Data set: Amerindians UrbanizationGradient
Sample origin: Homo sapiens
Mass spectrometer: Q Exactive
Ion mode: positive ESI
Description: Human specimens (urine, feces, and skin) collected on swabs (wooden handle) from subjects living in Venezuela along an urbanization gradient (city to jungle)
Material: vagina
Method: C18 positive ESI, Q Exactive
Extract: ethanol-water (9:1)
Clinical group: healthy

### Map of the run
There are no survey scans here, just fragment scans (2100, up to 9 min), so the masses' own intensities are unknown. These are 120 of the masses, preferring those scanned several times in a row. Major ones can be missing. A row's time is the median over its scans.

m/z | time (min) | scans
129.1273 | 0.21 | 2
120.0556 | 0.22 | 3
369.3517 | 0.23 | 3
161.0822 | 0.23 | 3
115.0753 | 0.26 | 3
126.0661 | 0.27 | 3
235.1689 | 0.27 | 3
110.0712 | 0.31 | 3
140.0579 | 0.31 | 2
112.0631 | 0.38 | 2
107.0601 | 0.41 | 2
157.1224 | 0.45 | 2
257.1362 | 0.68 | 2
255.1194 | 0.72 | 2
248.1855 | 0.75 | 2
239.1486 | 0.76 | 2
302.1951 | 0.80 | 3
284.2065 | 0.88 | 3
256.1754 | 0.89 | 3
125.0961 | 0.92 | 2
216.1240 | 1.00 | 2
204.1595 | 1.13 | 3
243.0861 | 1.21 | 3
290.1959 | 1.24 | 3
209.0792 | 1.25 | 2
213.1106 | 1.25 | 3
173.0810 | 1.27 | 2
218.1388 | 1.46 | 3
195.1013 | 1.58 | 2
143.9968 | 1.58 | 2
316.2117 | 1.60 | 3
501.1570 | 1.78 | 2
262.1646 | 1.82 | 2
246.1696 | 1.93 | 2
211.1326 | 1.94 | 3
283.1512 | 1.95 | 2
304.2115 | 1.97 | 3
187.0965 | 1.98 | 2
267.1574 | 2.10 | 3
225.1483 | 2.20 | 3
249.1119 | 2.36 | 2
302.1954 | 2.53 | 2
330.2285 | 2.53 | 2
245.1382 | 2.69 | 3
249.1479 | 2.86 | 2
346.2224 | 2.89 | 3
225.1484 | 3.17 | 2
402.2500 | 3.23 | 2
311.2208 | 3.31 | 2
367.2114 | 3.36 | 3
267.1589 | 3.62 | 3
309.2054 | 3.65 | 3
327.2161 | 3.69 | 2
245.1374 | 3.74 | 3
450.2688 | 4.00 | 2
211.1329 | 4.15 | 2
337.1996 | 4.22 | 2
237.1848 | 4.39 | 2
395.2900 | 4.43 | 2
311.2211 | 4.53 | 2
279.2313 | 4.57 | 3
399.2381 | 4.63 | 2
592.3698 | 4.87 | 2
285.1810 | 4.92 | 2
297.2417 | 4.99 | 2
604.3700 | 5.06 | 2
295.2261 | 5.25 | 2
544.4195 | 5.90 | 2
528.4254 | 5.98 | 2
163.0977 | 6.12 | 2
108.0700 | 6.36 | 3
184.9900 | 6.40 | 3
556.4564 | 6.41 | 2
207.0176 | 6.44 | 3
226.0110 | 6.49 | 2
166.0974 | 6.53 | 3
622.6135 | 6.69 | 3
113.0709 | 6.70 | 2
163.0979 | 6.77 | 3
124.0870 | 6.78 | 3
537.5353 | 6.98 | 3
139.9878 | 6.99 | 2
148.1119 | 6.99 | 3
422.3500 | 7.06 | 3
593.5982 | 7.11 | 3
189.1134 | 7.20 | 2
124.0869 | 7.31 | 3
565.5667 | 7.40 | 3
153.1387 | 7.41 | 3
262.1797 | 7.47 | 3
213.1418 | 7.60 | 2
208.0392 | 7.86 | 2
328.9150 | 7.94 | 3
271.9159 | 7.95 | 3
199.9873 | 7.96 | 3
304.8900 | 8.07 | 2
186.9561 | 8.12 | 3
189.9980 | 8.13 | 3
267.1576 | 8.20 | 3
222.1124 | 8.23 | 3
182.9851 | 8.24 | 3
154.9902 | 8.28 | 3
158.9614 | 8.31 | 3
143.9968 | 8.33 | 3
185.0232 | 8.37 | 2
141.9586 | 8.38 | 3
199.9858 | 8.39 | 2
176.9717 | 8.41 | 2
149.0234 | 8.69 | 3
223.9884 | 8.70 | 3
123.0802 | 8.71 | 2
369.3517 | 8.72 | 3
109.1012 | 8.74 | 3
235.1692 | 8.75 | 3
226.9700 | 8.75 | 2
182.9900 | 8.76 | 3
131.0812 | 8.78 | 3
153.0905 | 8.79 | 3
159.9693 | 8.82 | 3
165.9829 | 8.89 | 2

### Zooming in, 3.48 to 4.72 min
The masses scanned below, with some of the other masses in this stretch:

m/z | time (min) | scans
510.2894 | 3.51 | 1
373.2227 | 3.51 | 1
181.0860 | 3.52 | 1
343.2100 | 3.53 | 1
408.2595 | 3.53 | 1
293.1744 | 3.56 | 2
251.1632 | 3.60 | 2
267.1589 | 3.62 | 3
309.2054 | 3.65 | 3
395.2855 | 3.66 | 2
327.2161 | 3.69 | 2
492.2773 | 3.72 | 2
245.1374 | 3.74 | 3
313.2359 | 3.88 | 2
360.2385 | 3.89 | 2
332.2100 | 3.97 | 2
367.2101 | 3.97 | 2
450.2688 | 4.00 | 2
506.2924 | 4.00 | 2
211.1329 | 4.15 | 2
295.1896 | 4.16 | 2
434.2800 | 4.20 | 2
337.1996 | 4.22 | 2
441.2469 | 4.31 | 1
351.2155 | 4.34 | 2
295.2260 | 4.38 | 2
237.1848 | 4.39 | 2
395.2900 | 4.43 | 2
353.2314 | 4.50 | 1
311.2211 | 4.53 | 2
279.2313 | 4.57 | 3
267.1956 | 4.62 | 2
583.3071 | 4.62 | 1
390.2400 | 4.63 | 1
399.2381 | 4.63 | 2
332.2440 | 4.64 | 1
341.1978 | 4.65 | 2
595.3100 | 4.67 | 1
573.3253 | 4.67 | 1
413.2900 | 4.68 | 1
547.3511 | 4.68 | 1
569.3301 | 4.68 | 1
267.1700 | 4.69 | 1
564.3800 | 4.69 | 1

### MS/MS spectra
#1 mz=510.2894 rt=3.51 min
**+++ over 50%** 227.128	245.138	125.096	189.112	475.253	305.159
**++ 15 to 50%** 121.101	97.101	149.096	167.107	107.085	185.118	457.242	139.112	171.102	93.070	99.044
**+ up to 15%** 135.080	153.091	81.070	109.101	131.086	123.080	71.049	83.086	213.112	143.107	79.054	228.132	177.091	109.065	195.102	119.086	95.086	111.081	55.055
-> Ion C23H44NO11+, likely [M+NH4]+ of C23H40O11; structure open.
Assigned peaks: 55.055 = C4H7+; 71.049 = C4H7O+; 79.054 = C6H7+; 81.070 = C6H9+; 83.086 = C6H11+; 93.070 = C7H9+; 95.086 = C7H11+; 97.101 = C7H13+; 99.044 = C5H7O2+; 107.085 = C8H11+; 109.065 = C7H9O+; 109.101 = C8H13+; 111.081 = C7H11O+; 119.086 = C9H11+; 131.086 = C10H11+; 139.112 = C9H15O+; 143.107 = C8H15O2+; 149.096 = C10H13O+; 153.091 = C9H13O2+; 167.107 = C10H15O2+; 171.102 = C9H15O3+; 177.091 = C11H13O2+; 185.118 = C10H17O3+; 189.112 = C9H17O4+; 195.102 = C11H15O3+; 213.112 = C11H17O4+; 227.128 = C12H19O4+; 245.138 = C12H21O5+; 305.159 = C14H25O7+; 457.242 = C23H37O9+ (2 H2O + NH3 lost); 475.253 = C23H39O10+ (H2O + NH3 lost)

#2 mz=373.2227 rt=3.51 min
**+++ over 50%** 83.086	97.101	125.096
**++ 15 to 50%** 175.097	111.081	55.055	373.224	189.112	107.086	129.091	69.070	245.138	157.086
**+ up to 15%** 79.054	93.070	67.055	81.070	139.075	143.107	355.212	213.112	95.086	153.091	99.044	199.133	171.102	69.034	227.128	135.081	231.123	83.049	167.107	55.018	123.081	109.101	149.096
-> Tentative composition C19H33O7+.
Assigned peaks: 55.055 = C4H7+; 67.055 = C5H7+; 69.034 = C4H5O+; 69.070 = C5H9+; 79.054 = C6H7+; 81.070 = C6H9+; 83.086 = C6H11+; 93.070 = C7H9+; 95.086 = C7H11+; 97.101 = C7H13+; 99.044 = C5H7O2+; 107.086 = C8H11+; 111.081 = C7H11O+; 129.091 = C7H13O2+; 139.075 = C8H11O2+; 143.107 = C8H15O2+; 153.091 = C9H13O2+; 157.086 = C8H13O3+; 171.102 = C9H15O3+; 175.097 = C8H15O4+ (C11H18O3 lost); 189.112 = C9H17O4+ (C10H16O3 lost); 199.133 = C11H19O3+ (C8H14O4 lost); 213.112 = C11H17O4+ (C8H16O3 lost); 227.128 = C12H19O4+ (C7H14O3 lost); 231.123 = C11H19O5+ (C8H14O2 lost); 245.138 = C12H21O5+ (C7H12O2 lost); 355.212 = C19H31O6+ (H2O lost); 373.224 = C19H33O7+ precursor

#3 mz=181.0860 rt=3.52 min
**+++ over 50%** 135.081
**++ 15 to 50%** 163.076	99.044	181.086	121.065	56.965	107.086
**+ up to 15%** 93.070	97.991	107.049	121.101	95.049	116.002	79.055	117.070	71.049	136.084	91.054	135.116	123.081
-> Level 3: related to the [M+H]+ ion of Phloroglucinol, Oc1cc(O)cc(O)c1, with +C4H6 (+54.0470 Da). Likely C10H12O3, observed as [M+H]+. Treat the relationship as a lead only.
Assigned peaks: 71.049 = C4H7O+ (C6H6O2 lost); 99.044 = C5H7O2+ (C5H6O lost); 107.086 = C8H11+ (C2H2O3 lost); 121.065 = C8H9O+ (C2H4O2 lost); 163.076 = C10H11O2+ (H2O lost); 181.086 = C10H13O3+ precursor

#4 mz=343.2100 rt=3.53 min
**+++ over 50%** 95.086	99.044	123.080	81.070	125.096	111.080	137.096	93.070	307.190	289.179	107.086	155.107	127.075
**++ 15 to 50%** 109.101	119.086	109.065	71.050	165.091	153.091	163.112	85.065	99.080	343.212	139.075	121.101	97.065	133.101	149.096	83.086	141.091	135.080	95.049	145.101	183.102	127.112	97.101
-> Composition C18H31O6+; not identified further. Another ion of the same compound would help confirm this.
Assigned peaks: 71.050 = C4H7O+; 81.070 = C6H9+; 83.086 = C6H11+; 85.065 = C5H9O+; 93.070 = C7H9+; 95.049 = C6H7O+; 95.086 = C7H11+; 97.065 = C6H9O+; 97.101 = C7H13+; 99.044 = C5H7O2+; 99.080 = C6H11O+; 107.086 = C8H11+; 109.065 = C7H9O+; 109.101 = C8H13+; 111.080 = C7H11O+; 119.086 = C9H11+; 127.075 = C7H11O2+; 127.112 = C8H15O+; 137.096 = C9H13O+; 139.075 = C8H11O2+; 141.091 = C8H13O2+; 145.101 = C11H13+; 149.096 = C10H13O+ (C8H18O5 lost); 153.091 = C9H13O2+ (C9H18O4 lost); 155.107 = C9H15O2+ (C9H16O4 lost); 163.112 = C11H15O+ (C7H16O5 lost); 165.091 = C10H13O2+ (C8H18O4 lost); 183.102 = C10H15O3+ (C8H16O3 lost); 289.179 = C18H25O3+ (3 H2O lost); 307.190 = C18H27O4+ (2 H2O lost); 343.212 = C18H31O6+ precursor

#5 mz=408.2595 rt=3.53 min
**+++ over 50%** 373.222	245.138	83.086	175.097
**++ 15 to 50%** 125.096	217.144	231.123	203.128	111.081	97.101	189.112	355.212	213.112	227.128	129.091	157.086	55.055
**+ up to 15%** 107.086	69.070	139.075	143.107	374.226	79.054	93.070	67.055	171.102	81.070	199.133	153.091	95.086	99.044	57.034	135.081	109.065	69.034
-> Ion C19H38NO8+, likely [M+NH4]+ of C19H34O8; structure open.
Assigned peaks: 55.055 = C4H7+; 57.034 = C3H5O+; 67.055 = C5H7+; 69.070 = C5H9+; 79.054 = C6H7+; 81.070 = C6H9+; 83.086 = C6H11+; 93.070 = C7H9+; 95.086 = C7H11+; 97.101 = C7H13+; 99.044 = C5H7O2+; 107.086 = C8H11+; 111.081 = C7H11O+; 129.091 = C7H13O2+; 139.075 = C8H11O2+; 143.107 = C8H15O2+; 153.091 = C9H13O2+; 157.086 = C8H13O3+; 171.102 = C9H15O3+; 175.097 = C8H15O4+; 189.112 = C9H17O4+; 199.133 = C11H19O3+; 203.128 = C10H19O4+; 213.112 = C11H17O4+; 217.144 = C11H21O4+ (C8H17NO4 lost); 231.123 = C11H19O5+ (C8H19NO3 lost); 245.138 = C12H21O5+ (C7H17NO3 lost); 355.212 = C19H31O6+ (2 H2O + NH3 lost); 373.222 = C19H33O7+ (H2O + NH3 lost)

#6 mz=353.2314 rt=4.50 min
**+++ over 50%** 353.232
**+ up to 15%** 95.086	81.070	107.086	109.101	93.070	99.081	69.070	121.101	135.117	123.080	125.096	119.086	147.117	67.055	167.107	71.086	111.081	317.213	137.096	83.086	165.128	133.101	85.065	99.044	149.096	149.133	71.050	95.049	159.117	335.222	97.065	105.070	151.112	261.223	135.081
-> Composition C20H33O5+; not identified further. Another ion of the same compound would help confirm this.
Assigned peaks: 67.055 = C5H7+; 69.070 = C5H9+; 71.050 = C4H7O+; 71.086 = C5H11+; 81.070 = C6H9+; 83.086 = C6H11+; 85.065 = C5H9O+; 93.070 = C7H9+; 95.049 = C6H7O+; 95.086 = C7H11+; 97.065 = C6H9O+; 99.044 = C5H7O2+; 99.081 = C6H11O+; 105.070 = C8H9+; 107.086 = C8H11+; 109.101 = C8H13+; 111.081 = C7H11O+; 119.086 = C9H11+; 135.117 = C10H15+; 137.096 = C9H13O+; 147.117 = C11H15+; 149.096 = C10H13O+; 149.133 = C11H17+; 151.112 = C10H15O+; 159.117 = C12H15+ (C8H18O5 lost); 165.128 = C11H17O+ (C9H16O4 lost); 167.107 = C10H15O2+ (C10H18O3 lost); 261.223 = C18H29O+ (C2H4O4 lost); 317.213 = C20H29O3+ (2 H2O lost); 335.222 = C20H31O4+ (H2O lost); 353.232 = C20H33O5+ precursor

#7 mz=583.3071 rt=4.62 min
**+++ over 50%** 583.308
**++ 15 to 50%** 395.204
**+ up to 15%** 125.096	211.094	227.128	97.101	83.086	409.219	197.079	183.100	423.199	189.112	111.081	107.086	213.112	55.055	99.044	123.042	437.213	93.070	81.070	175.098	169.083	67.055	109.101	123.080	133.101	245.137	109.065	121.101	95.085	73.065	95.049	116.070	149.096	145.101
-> Tentative composition C28H48NaO11+.
Assigned peaks: 55.055 = C4H7+; 67.055 = C5H7+; 73.065 = C4H9O+; 81.070 = C6H9+; 83.086 = C6H11+; 93.070 = C7H9+; 95.049 = C6H7O+; 95.085 = C7H11+; 97.101 = C7H13+; 99.044 = C5H7O2+; 107.086 = C8H11+; 109.065 = C7H9O+; 109.101 = C8H13+; 111.081 = C7H11O+; 123.042 = C5H8NaO2+; 145.101 = C11H13+; 149.096 = C10H13O+; 169.083 = C7H14NaO3+; 175.098 = C8H15O4+; 183.100 = C8H16NaO3+; 189.112 = C9H17O4+; 197.079 = C8H14NaO4+; 211.094 = C9H16NaO4+; 213.112 = C11H17O4+; 227.128 = C12H19O4+; 409.219 = C20H34NaO7+ (C8H14O4 lost); 423.199 = C20H32NaO8+ (C8H16O3 lost); 437.213 = C21H34NaO8+ (C7H14O3 lost); 583.308 = C28H48NaO11+ precursor

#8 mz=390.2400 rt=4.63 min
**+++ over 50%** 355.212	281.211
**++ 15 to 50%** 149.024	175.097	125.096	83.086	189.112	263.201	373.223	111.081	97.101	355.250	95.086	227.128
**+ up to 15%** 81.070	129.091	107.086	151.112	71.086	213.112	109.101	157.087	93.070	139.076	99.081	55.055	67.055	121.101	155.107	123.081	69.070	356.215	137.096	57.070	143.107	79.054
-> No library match. No confident formula. Small ions: 157.087 C8H13O3+, 143.107 C8H15O2+, 109.101 C8H13+, 107.086 C8H11+, 99.081 C6H11O+, 97.101 C7H13+, 95.086 C7H11+, 93.070 C7H9+, 83.086 C6H11+, 81.070 C6H9+, 79.054 C6H7+, 71.086 C5H11+, 69.070 C5H9+, 67.055 C5H7+, 57.070 C4H9+, 55.055 C4H7+.

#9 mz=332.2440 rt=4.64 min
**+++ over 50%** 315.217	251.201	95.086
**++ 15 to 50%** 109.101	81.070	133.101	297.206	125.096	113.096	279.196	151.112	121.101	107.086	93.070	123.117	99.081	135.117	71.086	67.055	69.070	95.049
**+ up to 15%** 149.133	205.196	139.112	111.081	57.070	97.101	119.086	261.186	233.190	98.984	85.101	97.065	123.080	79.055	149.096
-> Ion C17H34NO5+, likely [M+NH4]+ of C17H30O5; structure open.
Assigned peaks: 57.070 = C4H9+; 67.055 = C5H7+; 69.070 = C5H9+; 71.086 = C5H11+; 79.055 = C6H7+; 81.070 = C6H9+; 85.101 = C6H13+; 93.070 = C7H9+; 95.049 = C6H7O+; 95.086 = C7H11+; 97.065 = C6H9O+; 97.101 = C7H13+; 99.081 = C6H11O+; 107.086 = C8H11+; 109.101 = C8H13+; 111.081 = C7H11O+; 113.096 = C7H13O+; 119.086 = C9H11+; 123.117 = C9H15+; 135.117 = C10H15+; 139.112 = C9H15O+ (C8H19NO4 lost); 149.096 = C10H13O+; 149.133 = C11H17+; 151.112 = C10H15O+; 205.196 = C15H25+; 233.190 = C16H25O+; 251.201 = C16H27O2+; 261.186 = C17H25O2+; 279.196 = C17H27O3+ (2 H2O + NH3 lost); 297.206 = C17H29O4+ (H2O + NH3 lost); 315.217 = C17H31O5+ (NH3 lost)

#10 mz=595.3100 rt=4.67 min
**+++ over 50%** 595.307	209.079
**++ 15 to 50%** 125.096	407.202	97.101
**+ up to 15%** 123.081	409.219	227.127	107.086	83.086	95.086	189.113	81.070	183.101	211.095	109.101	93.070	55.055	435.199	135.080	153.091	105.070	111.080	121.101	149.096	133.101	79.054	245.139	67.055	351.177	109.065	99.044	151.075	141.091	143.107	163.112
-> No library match. No confident formula. Small ions: 163.112 C11H15O+, 143.107 C8H15O2+, 109.101 C8H13+, 109.065 C7H9O+, 107.086 C8H11+, 105.070 C8H9+, 97.101 C7H13+, 95.086 C7H11+, 93.070 C7H9+, 83.086 C6H11+, 81.070 C6H9+, 79.054 C6H7+, 67.055 C5H7+, 55.055 C4H7+.

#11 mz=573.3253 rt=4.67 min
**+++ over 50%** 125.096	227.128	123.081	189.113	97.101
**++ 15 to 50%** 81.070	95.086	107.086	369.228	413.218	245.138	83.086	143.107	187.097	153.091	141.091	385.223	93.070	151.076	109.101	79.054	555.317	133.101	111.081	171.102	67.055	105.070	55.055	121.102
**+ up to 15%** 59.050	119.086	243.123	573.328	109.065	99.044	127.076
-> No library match. Formula candidates: C29H49O11+, score 0.65; C27H50NaO11+, score 0.09. Under C29H49O11+: fragment formulas: 555.317 C29H47O10+, 413.218 C21H33O8+, 385.223 C20H33O7+, 369.228 C20H33O6+, 245.138 C12H21O5+, 243.123 C12H19O5+, 227.128 C12H19O4+, 189.113 C9H17O4+, 187.097 C9H15O4+, 171.102 C9H15O3+, 153.091 C9H13O2+, 151.076 C9H11O2+, 143.107 C8H15O2+, 141.091 C8H13O2+, 127.076 C7H11O2+, 119.086 C9H11+, 111.081 C7H11O+, 109.101 C8H13+, 109.065 C7H9O+, 107.086 C8H11+, 105.070 C8H9+, 99.044 C5H7O2+, 97.101 C7H13+, 95.086 C7H11+, 93.070 C7H9+, 83.086 C6H11+, 81.070 C6H9+, 79.054 C6H7+, 67.055 C5H7+, 59.050 C3H7O+, 55.055 C4H7+. Losses from the precursor: H2O to 555.317.

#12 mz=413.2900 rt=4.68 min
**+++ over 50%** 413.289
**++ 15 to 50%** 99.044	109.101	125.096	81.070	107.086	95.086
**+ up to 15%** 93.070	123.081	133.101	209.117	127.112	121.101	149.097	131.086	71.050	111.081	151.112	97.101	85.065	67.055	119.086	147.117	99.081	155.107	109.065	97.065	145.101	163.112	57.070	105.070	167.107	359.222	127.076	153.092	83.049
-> Tentative composition C23H41O6+.
Assigned peaks: 57.070 = C4H9+; 67.055 = C5H7+; 71.050 = C4H7O+; 81.070 = C6H9+; 83.049 = C5H7O+; 85.065 = C5H9O+; 93.070 = C7H9+; 95.086 = C7H11+; 97.065 = C6H9O+; 97.101 = C7H13+; 99.044 = C5H7O2+; 99.081 = C6H11O+; 105.070 = C8H9+; 107.086 = C8H11+; 109.065 = C7H9O+; 109.101 = C8H13+; 111.081 = C7H11O+; 119.086 = C9H11+; 127.076 = C7H11O2+; 127.112 = C8H15O+; 131.086 = C10H11+; 145.101 = C11H13+; 147.117 = C11H15+; 149.097 = C10H13O+; 151.112 = C10H15O+; 153.092 = C9H13O2+; 155.107 = C9H15O2+; 163.112 = C11H15O+; 167.107 = C10H15O2+; 209.117 = C12H17O3+; 413.289 = C23H41O6+ precursor

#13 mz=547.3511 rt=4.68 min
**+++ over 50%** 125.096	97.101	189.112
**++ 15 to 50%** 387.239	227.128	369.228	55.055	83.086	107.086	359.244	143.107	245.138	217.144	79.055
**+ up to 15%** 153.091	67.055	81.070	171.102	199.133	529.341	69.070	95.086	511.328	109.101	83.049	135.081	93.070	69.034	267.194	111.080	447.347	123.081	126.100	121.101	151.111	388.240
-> Tentative composition C28H51O10+. Another ion of the same compound would help confirm this.
Assigned peaks: 55.055 = C4H7+; 67.055 = C5H7+; 69.034 = C4H5O+; 69.070 = C5H9+; 79.055 = C6H7+; 81.070 = C6H9+; 83.049 = C5H7O+; 83.086 = C6H11+; 93.070 = C7H9+; 95.086 = C7H11+; 97.101 = C7H13+; 107.086 = C8H11+; 109.101 = C8H13+; 111.080 = C7H11O+; 143.107 = C8H15O2+; 153.091 = C9H13O2+; 171.102 = C9H15O3+; 189.112 = C9H17O4+; 199.133 = C11H19O3+; 217.144 = C11H21O4+; 227.128 = C12H19O4+; 245.138 = C12H21O5+; 267.194 = C16H27O3+; 359.244 = C19H35O6+ (C9H16O4 lost); 369.228 = C20H33O6+ (C8H18O4 lost); 387.239 = C20H35O7+ (C8H16O3 lost); 511.328 = C28H47O8+ (2 H2O lost)

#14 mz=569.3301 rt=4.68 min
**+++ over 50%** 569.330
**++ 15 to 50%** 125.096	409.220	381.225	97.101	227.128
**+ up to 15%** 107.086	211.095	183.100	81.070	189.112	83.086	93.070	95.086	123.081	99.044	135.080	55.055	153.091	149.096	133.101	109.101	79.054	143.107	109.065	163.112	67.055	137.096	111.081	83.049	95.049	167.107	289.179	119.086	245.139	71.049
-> Tentative composition C28H50NaO10+.
Assigned peaks: 55.055 = C4H7+; 67.055 = C5H7+; 71.049 = C4H7O+; 79.054 = C6H7+; 81.070 = C6H9+; 83.049 = C5H7O+; 83.086 = C6H11+; 93.070 = C7H9+; 95.049 = C6H7O+; 95.086 = C7H11+; 97.101 = C7H13+; 99.044 = C5H7O2+; 107.086 = C8H11+; 109.065 = C7H9O+; 109.101 = C8H13+; 111.081 = C7H11O+; 119.086 = C9H11+; 137.096 = C9H13O+; 143.107 = C8H15O2+; 149.096 = C10H13O+; 153.091 = C9H13O2+; 163.112 = C11H15O+; 167.107 = C10H15O2+; 183.100 = C8H16NaO3+; 189.112 = C9H17O4+; 211.095 = C9H16NaO4+; 227.128 = C12H19O4+; 245.139 = C12H21O5+; 409.220 = C20H34NaO7+ (C8H16O3 lost); 569.330 = C28H50NaO10+ precursor

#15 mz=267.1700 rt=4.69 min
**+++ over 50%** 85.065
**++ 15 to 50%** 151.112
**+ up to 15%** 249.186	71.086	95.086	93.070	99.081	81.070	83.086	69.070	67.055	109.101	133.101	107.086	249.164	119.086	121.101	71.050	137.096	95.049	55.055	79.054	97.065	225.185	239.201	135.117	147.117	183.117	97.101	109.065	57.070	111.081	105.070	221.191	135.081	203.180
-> Tentative composition C12H28O4P+. This spectrum alone may not be enough to confirm it.
Structure candidates for C12H27O4P [M+H]+, most likely first: Tributyl phosphate, CCCCOP(=O)(OCCCC)OCCCC 13%; Triisobutyl phosphate, CC(C)COP(=O)(OCC(C)C)OCC(C)C 5%; other 82%
Assigned peaks: 55.055 = C4H7+; 57.070 = C4H9+; 67.055 = C5H7+; 69.070 = C5H9+; 71.050 = C4H7O+; 71.086 = C5H11+ (C7H17O4P lost); 79.054 = C6H7+; 81.070 = C6H9+; 83.086 = C6H11+; 85.065 = C5H9O+; 93.070 = C7H9+; 95.049 = C6H7O+; 95.086 = C7H11+; 97.065 = C6H9O+; 97.101 = C7H13+; 99.081 = C6H11O+; 107.086 = C8H11+; 109.065 = C7H9O+; 109.101 = C8H13+; 111.081 = C7H11O+; 119.086 = C9H11+; 135.117 = C10H15+; 137.096 = C9H13O+; 147.117 = C11H15+; 151.112 = C10H15O+

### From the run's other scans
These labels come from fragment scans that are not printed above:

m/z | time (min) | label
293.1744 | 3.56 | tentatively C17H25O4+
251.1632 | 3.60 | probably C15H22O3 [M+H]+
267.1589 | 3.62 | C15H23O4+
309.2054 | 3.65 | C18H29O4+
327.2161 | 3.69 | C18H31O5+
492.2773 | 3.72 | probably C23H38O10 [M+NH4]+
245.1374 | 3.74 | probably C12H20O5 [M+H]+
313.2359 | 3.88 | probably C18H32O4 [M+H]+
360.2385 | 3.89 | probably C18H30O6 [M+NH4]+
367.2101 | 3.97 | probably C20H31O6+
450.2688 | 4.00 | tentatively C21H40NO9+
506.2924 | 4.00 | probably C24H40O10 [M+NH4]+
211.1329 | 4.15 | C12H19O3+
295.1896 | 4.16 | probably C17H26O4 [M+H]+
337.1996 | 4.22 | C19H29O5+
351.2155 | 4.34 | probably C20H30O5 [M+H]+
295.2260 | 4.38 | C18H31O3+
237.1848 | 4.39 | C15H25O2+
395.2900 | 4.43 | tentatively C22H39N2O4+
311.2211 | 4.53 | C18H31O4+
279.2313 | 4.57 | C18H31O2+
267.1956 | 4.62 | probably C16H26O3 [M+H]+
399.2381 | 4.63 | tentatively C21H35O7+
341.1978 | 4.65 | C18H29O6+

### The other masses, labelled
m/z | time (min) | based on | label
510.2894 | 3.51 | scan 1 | probably C23H40O11 [M+NH4]+
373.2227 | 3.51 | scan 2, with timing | probably [M+H-H2O]+ of the molecule that gives 408.2595 (C19H34O8)
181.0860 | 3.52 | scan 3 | probably C10H12O3 [M+H]+
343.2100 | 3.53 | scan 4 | probably C18H31O6+
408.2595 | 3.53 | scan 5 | probably C19H34O8 [M+NH4]+
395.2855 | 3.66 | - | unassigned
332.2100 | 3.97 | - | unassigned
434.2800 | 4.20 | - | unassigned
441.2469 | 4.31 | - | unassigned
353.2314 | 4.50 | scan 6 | probably C20H33O5+
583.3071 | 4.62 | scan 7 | tentatively C28H48NaO11+
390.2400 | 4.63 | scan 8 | unassigned
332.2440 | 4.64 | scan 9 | probably C17H30O5 [M+NH4]+
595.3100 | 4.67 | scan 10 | unassigned
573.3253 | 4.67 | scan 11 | unassigned
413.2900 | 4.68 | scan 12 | tentatively C23H41O6+
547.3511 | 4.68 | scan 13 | tentatively C28H51O10+
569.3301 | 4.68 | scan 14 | tentatively C28H50NaO10+
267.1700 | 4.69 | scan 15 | tentatively C12H28O4P+
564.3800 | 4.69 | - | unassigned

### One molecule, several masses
- At 3.53 min, 2 masses probably come from one molecule, C19H34O8: 408.2595 [M+NH4]+ and 373.2227 [M+H-H2O]+.